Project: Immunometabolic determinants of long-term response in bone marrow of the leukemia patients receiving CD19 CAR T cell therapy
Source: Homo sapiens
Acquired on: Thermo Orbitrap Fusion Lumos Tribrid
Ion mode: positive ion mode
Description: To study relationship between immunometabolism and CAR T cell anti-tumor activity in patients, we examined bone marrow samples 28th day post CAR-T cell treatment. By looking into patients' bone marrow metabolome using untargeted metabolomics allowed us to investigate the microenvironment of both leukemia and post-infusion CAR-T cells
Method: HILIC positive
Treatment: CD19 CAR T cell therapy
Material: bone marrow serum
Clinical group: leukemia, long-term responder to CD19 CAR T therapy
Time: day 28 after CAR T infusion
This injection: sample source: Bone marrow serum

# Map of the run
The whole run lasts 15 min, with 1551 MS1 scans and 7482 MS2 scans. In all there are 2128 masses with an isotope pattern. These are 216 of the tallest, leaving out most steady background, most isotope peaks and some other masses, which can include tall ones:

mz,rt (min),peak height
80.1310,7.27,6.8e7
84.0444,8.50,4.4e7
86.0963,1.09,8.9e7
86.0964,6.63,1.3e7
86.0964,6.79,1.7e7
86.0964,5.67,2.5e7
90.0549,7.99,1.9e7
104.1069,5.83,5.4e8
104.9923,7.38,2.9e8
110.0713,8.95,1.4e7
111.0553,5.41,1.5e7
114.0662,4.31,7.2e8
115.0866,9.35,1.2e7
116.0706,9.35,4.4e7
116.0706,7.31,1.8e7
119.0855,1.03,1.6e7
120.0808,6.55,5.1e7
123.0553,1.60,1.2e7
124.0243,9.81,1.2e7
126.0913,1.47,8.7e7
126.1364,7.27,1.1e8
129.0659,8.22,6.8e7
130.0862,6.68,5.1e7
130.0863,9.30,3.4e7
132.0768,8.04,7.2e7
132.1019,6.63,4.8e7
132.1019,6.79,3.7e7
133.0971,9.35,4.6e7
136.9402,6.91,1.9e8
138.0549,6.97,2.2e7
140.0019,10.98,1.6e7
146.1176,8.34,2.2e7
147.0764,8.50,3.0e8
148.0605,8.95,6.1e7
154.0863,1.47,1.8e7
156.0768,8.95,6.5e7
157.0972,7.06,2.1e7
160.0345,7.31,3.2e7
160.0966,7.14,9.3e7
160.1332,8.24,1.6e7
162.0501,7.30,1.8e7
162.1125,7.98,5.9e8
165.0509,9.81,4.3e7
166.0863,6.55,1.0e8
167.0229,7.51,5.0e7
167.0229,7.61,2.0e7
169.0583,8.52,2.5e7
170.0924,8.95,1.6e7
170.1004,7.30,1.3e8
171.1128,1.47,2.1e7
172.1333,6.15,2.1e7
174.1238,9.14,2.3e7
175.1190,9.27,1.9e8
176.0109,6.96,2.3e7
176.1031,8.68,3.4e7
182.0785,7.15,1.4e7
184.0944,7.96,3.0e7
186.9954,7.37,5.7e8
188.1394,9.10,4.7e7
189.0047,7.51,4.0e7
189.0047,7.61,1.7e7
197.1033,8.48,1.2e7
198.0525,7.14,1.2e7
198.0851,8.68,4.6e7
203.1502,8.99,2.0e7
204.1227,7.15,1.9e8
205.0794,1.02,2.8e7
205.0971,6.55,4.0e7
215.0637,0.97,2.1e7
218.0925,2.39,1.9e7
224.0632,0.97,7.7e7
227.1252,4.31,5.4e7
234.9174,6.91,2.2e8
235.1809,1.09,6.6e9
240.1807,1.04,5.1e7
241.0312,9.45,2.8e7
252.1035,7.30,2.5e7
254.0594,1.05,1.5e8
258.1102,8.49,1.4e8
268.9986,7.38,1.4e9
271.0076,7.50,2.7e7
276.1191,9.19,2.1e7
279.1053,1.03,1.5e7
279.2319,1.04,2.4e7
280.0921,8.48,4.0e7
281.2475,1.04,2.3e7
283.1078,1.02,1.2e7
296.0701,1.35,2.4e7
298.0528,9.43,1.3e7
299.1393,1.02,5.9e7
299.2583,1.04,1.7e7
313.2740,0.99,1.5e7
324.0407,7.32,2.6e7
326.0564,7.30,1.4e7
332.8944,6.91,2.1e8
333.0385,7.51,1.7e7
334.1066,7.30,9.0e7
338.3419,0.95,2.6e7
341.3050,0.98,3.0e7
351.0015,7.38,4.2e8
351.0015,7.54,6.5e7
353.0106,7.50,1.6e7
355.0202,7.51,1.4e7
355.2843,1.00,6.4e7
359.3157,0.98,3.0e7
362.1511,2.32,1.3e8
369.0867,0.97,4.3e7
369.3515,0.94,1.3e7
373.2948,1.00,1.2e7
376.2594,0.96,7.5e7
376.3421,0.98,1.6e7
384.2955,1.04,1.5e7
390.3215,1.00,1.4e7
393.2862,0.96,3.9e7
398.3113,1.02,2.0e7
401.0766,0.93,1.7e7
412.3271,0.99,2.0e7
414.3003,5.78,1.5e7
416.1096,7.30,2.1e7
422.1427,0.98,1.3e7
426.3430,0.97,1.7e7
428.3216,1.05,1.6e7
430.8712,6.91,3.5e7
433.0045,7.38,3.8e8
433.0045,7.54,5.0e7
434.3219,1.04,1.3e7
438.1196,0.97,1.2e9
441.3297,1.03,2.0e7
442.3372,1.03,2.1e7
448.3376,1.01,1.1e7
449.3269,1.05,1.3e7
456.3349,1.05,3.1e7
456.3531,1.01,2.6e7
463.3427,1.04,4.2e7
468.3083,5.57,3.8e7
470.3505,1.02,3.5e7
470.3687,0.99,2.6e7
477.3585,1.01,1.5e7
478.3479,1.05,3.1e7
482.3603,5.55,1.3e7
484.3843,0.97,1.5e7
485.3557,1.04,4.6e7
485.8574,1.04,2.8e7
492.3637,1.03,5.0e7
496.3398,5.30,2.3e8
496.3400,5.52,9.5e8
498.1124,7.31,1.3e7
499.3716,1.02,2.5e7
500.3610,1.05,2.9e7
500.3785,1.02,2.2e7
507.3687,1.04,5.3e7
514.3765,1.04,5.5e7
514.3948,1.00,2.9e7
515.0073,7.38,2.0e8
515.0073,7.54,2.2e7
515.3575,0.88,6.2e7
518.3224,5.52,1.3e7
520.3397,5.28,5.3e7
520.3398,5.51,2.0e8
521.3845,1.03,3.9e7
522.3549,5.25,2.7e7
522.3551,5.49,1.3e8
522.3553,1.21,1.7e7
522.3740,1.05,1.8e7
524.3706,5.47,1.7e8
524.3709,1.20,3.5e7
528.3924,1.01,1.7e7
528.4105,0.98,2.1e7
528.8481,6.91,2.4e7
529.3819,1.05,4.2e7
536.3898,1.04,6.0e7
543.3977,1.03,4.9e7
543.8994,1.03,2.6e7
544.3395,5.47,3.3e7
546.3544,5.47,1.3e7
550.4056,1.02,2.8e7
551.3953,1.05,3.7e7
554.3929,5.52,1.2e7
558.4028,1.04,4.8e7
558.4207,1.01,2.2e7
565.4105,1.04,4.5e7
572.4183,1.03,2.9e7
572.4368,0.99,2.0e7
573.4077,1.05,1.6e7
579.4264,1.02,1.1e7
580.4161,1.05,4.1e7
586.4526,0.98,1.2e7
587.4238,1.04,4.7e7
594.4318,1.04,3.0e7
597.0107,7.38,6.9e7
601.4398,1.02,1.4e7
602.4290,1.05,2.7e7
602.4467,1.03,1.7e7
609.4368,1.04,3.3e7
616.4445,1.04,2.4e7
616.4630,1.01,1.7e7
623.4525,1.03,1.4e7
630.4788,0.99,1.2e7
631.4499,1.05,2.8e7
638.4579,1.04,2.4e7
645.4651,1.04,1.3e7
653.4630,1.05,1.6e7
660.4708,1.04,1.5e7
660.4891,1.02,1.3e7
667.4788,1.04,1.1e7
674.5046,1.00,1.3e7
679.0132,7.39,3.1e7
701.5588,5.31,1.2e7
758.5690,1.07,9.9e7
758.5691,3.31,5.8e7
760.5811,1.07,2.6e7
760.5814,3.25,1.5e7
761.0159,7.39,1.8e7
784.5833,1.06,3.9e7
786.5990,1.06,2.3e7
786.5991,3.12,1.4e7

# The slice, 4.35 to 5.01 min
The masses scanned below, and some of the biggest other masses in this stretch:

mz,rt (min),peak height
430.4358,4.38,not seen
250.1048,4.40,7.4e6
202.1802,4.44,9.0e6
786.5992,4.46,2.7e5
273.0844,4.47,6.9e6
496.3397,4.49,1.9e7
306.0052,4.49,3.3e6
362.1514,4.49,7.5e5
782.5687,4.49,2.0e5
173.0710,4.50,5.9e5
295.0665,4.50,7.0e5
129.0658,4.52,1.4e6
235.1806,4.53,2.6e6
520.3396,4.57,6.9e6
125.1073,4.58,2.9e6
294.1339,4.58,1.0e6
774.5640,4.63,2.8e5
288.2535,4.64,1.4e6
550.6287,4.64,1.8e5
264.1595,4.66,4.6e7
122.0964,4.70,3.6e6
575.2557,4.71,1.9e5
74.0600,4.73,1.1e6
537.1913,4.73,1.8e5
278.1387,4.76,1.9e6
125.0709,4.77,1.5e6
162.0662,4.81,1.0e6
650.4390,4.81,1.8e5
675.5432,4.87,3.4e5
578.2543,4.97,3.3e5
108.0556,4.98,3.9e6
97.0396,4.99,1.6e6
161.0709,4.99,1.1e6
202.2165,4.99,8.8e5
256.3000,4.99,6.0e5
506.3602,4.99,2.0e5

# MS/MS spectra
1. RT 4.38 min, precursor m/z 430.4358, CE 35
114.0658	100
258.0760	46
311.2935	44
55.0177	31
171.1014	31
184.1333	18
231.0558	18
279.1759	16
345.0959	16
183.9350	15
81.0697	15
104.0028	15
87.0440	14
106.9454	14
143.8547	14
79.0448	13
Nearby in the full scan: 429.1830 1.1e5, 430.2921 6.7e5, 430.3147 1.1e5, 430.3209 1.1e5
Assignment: By mass alone: 171.1014 C9H15O3+, 114.0658 C4H8N3O+, 87.0440 C4H7O2+, 81.0697 C6H9+, 55.0177 C3H3O+.

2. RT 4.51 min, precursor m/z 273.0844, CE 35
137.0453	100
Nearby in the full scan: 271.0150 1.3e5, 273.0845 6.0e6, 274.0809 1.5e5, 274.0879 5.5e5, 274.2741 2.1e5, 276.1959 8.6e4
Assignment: Composition C10H9N8O2+; not identified further. Likely class: Imidazopyrimidines.
Assigned peaks: 137.0453: C5H5N4O+

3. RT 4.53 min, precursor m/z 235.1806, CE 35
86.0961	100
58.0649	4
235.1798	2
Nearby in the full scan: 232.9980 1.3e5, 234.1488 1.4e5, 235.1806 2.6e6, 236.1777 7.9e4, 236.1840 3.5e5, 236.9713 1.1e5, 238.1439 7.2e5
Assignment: C14H23N2O+; most likely C14H22N2O as [M+H]+. No structure assigned.
Assigned peaks: 235.1798: C14H23N2O+ precursor; 86.0961: C5H12N+

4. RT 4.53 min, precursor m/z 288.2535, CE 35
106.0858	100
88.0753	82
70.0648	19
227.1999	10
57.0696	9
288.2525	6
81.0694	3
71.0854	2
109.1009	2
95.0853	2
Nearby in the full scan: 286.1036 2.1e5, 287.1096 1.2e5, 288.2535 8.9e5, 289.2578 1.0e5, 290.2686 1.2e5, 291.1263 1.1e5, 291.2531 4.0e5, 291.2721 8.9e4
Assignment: C16H33NO3, seen as [M+H]+. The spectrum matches Lauryl diethanolamide, CCCCCCCCCCCC(=O)N(CCO)CCO (MSI level 2). Branching and double-bond position are not determined by this spectrum. Compound class: Lipids and lipid-like molecules > Fatty Acyls.
Assigned peaks: 288.2525: C16H34NO3+ precursor; 227.1999: C14H27O2+ (C2H7NO lost); 109.1009: C8H13+; 106.0858: C4H12NO2+; 95.0853: C7H11+; 88.0753: C4H10NO+; 81.0694: C6H9+; 71.0854: C5H11+; 70.0648: C4H8N+; 57.0696: C4H9+

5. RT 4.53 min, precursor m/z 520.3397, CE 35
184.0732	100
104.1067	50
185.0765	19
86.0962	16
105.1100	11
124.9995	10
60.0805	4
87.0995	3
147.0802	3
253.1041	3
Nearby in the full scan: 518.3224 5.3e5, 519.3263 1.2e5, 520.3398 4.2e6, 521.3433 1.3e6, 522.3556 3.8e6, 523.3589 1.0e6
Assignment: LPC 18:2, C26H50NO7P, [M+H]+; lysophosphatidylcholine by its class-specific fragments.
Assigned peaks: 184.0732: C5H15NO4P+; 124.9995: C2H6O4P+; 104.1067: C5H14NO+; 86.0962: C5H12N+; 60.0805: C3H10N+

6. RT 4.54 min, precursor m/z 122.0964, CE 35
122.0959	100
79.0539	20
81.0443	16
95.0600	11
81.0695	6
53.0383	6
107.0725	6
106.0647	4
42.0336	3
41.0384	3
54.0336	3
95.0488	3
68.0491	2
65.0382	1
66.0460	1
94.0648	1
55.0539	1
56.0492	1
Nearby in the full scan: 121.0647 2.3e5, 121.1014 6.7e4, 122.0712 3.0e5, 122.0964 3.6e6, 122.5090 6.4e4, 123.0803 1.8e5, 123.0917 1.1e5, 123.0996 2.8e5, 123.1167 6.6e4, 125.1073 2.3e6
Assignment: Composition C8H12N+; not identified further. Likely class: Pyridines and derivatives.
Assigned peaks: 122.0959: C8H12N+ precursor; 107.0725: C7H9N+•; 106.0647: C7H8N+ (CH4 lost); 81.0695: C6H9+ (C2H3N lost); 79.0539: C6H7+ (C2H5N lost); 68.0491: C4H6N+ (C4H6 lost); 65.0382: C5H5+ (C3H7N lost); 54.0336: C3H4N+ (C5H8 lost); 53.0383: C4H5+ (C4H7N lost); 42.0336: C2H4N+ (C6H8 lost); 41.0384: C3H5+ (C5H7N lost)

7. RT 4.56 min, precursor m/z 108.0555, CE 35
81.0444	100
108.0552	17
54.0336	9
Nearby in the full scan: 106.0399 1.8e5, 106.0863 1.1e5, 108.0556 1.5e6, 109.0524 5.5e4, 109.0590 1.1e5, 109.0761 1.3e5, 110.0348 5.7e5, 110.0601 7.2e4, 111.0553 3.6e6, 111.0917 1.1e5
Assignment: C5H6N3+; most likely C5H5N3 as [M+H]+. No structure assigned.
Assigned peaks: 108.0552: C5H6N3+ precursor; 81.0444: C4H5N2+ (HCN lost); 54.0336: C3H4N+ (C2H2N2 lost)
Chance of each structure for C5H5N3 [M+H]+: 2-(1H-imidazol-5-yl)acetonitrile, N#CCc1cnc[nH]1 (0.41); none of these (0.59)

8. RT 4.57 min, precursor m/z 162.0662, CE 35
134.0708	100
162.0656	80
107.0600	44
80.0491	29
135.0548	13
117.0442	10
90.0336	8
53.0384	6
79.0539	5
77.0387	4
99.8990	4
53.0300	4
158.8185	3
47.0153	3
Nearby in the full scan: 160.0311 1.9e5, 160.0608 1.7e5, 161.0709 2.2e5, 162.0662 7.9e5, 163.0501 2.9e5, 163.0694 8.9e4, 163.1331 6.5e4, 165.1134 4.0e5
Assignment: Level 3: related to the [M+H]+ ion of 3-(2-Furyl)-1H-1,2,4-triazole, c1coc(-c2ncn[nH]2)c1, with +C2H2 (+26.0157 Da). Ion C8H8N3O+, neutral C8H7N3O. The formula is firmer than the structure.
Assigned peaks: 162.0656: C8H8N3O+ precursor; 135.0548: C7H7N2O+ (HCN lost); 134.0708: C7H8N3+ (CO lost); 107.0600: C6H7N2+ (C2HNO lost); 80.0491: C5H6N+ (C3H2N2O lost); 79.0539: C6H7+ (C2HN3O lost); 77.0387: C6H5+ (C2H3N3O lost); 53.0384: C4H5+

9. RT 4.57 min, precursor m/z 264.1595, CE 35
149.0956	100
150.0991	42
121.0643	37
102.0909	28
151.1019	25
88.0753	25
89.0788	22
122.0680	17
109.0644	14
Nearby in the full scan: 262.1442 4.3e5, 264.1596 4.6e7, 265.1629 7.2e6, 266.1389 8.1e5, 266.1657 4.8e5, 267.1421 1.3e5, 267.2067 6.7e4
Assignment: C15H22NO3+; most likely C15H21NO3 as [M+H]+. No structure assigned.
Assigned peaks: 149.0956: C10H13O+; 121.0643: C8H9O+; 109.0644: C7H9O+; 102.0909: C5H12NO+; 88.0753: C4H10NO+
Chance of each structure for C15H21NO3 [M+H]+: 2-(4-methoxyphenyl)-2-methyl-1-morpholin-4-ylpropan-1-one, COc1ccc(C(C)(C)C(=O)N2CCOCC2)cc1 (0.06); 1-(4-methoxyphenyl)-2-methyl-2-morpholin-4-ylpropan-1-one, COc1ccc(C(=O)C(C)(C)N2CCOCC2)cc1 (0.04); 2-(2-methoxyphenyl)-2-methyl-1-morpholin-4-ylpropan-1-one, COc1ccccc1C(C)(C)C(=O)N1CCOCC1 (0.03); none of these (0.87)

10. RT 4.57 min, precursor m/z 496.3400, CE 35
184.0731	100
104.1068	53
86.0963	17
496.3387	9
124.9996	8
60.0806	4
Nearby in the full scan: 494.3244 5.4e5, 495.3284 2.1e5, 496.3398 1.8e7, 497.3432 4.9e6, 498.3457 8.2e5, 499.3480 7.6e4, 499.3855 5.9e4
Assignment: [M+H]+ of LPC 16:0, C24H50NO7P (rule-based lipid annotation). Branching and the place of the chain on the backbone are not determined.
Assigned peaks: 496.3387: C24H51NO7P+ precursor; 184.0731: C5H15NO4P+; 124.9996: C2H6O4P+; 104.1068: C5H14NO+; 86.0963: C5H12N+

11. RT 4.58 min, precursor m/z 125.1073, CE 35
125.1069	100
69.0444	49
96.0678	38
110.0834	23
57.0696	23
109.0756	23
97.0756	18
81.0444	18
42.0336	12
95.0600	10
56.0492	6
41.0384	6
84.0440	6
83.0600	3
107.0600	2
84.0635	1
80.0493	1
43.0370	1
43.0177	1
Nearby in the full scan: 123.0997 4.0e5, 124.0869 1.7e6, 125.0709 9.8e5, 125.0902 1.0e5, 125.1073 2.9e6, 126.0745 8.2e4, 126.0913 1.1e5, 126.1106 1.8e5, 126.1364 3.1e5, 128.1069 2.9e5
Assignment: Composition C7H13N2+; not identified further. Likely class: Azoles.
Assigned peaks: 125.1069: C7H13N2+ precursor; 109.0756: C6H9N2+ (CH4 lost); 97.0756: C5H9N2+ (C2H4 lost); 95.0600: C5H7N2+ (C2H6 lost); 83.0600: C4H7N2+ (C3H6 lost); 81.0444: C4H5N2+ (C3H8 lost); 69.0444: C3H5N2+ (C4H8 lost); 57.0696: C4H9+ (C3H4N2 lost); 56.0492: C3H6N+ (C4H7N lost); 42.0336: C2H4N+ (C5H9N lost); 41.0384: C3H5+ (C4H8N2 lost)

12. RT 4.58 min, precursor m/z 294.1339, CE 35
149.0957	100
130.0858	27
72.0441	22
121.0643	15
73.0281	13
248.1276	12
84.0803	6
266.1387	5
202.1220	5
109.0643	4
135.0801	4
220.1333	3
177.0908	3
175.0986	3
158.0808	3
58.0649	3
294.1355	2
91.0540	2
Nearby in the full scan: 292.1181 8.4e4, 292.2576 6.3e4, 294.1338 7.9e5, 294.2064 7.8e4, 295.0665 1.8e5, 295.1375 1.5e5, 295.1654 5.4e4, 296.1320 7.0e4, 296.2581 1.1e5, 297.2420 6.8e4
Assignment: C15H20NO5+; most likely C15H19NO5 as [M+H]+. No structure assigned.
Assigned peaks: 294.1355: C15H20NO5+ precursor; 266.1387: C14H20NO4+ (CO lost); 248.1276: C14H18NO3+ (CH2O2 lost); 202.1220: C13H16NO+ (C2H4O4 lost); 149.0957: C10H13O+; 130.0858: C6H12NO2+; 121.0643: C8H9O+; 109.0643: C7H9O+; 84.0803: C5H10N+; 73.0281: C3H5O2+; 72.0441: C3H6NO+

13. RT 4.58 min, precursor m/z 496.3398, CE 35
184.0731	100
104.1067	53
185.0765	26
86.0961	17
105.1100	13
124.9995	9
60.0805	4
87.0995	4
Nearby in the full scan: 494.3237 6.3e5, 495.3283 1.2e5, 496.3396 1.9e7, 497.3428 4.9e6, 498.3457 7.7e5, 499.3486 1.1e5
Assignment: [M+H]+ of LPC 16:0, C24H50NO7P (rule-based lipid annotation). The spectrum gives chain length, not branching or attachment site.
Assigned peaks: 184.0731: C5H15NO4P+; 124.9995: C2H6O4P+; 104.1067: C5H14NO+; 86.0961: C5H12N+; 60.0805: C3H10N+

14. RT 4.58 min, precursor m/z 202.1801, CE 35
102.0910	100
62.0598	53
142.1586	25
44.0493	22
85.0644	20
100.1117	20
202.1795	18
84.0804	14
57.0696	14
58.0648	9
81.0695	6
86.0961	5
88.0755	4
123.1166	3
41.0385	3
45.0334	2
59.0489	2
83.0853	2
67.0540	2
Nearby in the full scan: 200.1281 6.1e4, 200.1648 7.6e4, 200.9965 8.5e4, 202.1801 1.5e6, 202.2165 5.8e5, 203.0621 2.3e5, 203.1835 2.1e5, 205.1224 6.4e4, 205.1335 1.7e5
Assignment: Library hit: 4-Hydroxy-1-(2-hydroxyethyl)-2,2,6,6-tetramethylpiperidine; C11H23NO2; [M+H]+; C1(C)(C)CC(O)CC(C)(C)N1CCO.
Assigned peaks: 202.1795: C11H24NO2+ precursor; 123.1166: C9H15+; 102.0910: C5H12NO+; 85.0644: C5H9O+; 84.0804: C5H10N+ tetrahydropyridinium (piperidine type); 83.0853: C6H11+; 81.0695: C6H9+; 67.0540: C5H7+; 62.0598: C2H8NO+; 59.0489: C3H7O+; 58.0648: C3H8N+; 57.0696: C4H9+; 45.0334: C2H5O+; 44.0493: C2H6N+; 41.0385: C3H5+

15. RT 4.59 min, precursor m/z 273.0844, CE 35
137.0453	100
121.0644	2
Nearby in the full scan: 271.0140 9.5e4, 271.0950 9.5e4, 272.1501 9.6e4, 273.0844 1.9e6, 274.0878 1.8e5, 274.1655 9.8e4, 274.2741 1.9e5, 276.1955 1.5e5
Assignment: Composition C10H9N8O2+; not identified further. Likely class: Imidazopyrimidines.
Assigned peaks: 137.0453: C5H5N4O+

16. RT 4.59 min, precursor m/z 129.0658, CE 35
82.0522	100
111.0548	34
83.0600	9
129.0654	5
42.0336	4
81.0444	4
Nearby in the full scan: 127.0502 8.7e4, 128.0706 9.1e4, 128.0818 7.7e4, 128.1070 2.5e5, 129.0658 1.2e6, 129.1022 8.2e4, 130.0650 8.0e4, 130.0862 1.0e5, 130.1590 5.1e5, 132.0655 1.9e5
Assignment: C5H9N2O2+; most likely C5H8N2O2 as [M+H]+. No structure assigned.
Assigned peaks: 129.0654: C5H9N2O2+ precursor; 111.0548: C5H7N2O+ (H2O lost); 83.0600: C4H7N2+ (CH2O2 lost); 42.0336: C2H4N+ (C3H5NO2 lost)
Chance of each structure for C5H8N2O2 [M+H]+: 2-(1H-imidazol-5-yl)ethane-1,1-diol, OC(O)Cc1cnc[nH]1 (0.36); 2-(1H-imidazol-2-yl)ethane-1,1-diol, OC(O)Cc1ncc[nH]1 (0.12); 1-(1H-imidazol-2-yl)ethane-1,2-diol, OCC(O)c1ncc[nH]1 (0.06); none of these (0.46)

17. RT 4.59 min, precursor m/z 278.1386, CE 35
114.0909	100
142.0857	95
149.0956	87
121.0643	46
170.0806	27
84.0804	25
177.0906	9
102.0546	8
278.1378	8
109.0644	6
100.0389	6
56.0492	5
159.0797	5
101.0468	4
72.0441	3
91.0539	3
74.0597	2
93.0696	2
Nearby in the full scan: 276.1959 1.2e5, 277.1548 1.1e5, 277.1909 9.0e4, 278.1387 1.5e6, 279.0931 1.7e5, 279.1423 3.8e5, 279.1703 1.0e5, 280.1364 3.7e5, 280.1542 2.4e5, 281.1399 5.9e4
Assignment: C15H20NO4+; most likely C15H19NO4 as [M+H]+. No structure assigned. Likely class: Carboxylic acids and derivatives.
Assigned peaks: 278.1378: C15H20NO4+ precursor; 177.0906: C11H13O2+; 170.0806: C8H12NO3+; 159.0797: C11H11O+; 149.0956: C10H13O+; 142.0857: C7H12NO2+; 121.0643: C8H9O+; 114.0909: C6H12NO+; 109.0644: C7H9O+; 102.0546: C4H8NO2+; 100.0389: C4H6NO2+; 84.0804: C5H10N+; 56.0492: C3H6N+

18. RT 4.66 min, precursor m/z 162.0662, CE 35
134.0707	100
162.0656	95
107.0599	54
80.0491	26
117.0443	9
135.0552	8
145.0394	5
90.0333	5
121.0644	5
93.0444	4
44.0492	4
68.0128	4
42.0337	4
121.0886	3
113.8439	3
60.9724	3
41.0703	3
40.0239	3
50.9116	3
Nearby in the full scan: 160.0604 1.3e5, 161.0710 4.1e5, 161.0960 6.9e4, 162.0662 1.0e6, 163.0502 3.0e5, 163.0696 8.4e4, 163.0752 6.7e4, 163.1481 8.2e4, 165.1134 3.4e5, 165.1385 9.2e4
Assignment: C8H8N3O+; most likely C8H7N3O as [M+H]+. No structure assigned.
Assigned peaks: 162.0656: C8H8N3O+ precursor; 145.0394: C8H5N2O+ (NH3 lost); 135.0552: C7H7N2O+ (HCN lost); 134.0707: C7H8N3+ (CO lost); 117.0443: C7H5N2+ (CH3NO lost); 107.0599: C6H7N2+ (C2HNO lost); 90.0333: C6H4N+ (C2H4N2O lost); 80.0491: C5H6N+ (C3H2N2O lost)

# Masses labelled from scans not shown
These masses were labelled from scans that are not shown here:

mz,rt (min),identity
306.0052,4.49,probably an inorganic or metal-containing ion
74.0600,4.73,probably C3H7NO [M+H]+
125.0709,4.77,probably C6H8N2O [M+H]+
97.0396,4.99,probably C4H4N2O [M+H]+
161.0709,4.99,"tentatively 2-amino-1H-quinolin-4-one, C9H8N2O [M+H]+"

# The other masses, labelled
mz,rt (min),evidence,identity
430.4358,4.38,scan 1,unknown
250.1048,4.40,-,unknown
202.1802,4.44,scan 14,"putatively 4-Hydroxy-1-(2-hydroxyethyl)-2,2,6,6-tetramethylpiperidine, C11H23NO2 [M+H]+, usually a lab contaminant"
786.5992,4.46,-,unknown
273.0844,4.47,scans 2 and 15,C10H9N8O2+
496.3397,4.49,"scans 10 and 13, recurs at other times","LPC 16:0, C24H50NO7P [M+H]+ (perhaps background, or a peak's tail)"
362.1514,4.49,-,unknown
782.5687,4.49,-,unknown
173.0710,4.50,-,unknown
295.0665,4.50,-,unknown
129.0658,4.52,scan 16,probably C5H8N2O2 [M+H]+
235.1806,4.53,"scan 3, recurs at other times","probably C14H22N2O [M+H]+ (perhaps background, or a peak's tail)"
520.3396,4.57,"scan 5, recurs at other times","LPC 18:2, C26H50NO7P [M+H]+ (perhaps background, or a peak's tail)"
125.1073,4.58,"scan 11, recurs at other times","C7H13N2+ (perhaps background, or a peak's tail)"
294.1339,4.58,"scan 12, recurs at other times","probably C15H19NO5 [M+H]+ (perhaps background, or a peak's tail)"
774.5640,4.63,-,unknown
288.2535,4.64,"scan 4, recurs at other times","putatively Lauryl diethanolamide or an isomer, C16H33NO3 [M+H]+, usually a lab contaminant (perhaps background, or a peak's tail)"
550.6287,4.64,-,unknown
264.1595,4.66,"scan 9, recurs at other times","probably C15H21NO3 [M+H]+ (perhaps background, or a peak's tail)"
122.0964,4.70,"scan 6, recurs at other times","C8H12N+ (perhaps background, or a peak's tail)"
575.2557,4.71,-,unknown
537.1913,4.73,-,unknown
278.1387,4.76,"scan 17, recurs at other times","probably C15H19NO4 [M+H]+ (perhaps background, or a peak's tail)"
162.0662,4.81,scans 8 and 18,probably C8H7N3O [M+H]+
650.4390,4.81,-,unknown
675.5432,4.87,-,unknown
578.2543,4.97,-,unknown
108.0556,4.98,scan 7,probably C5H5N3 [M+H]+
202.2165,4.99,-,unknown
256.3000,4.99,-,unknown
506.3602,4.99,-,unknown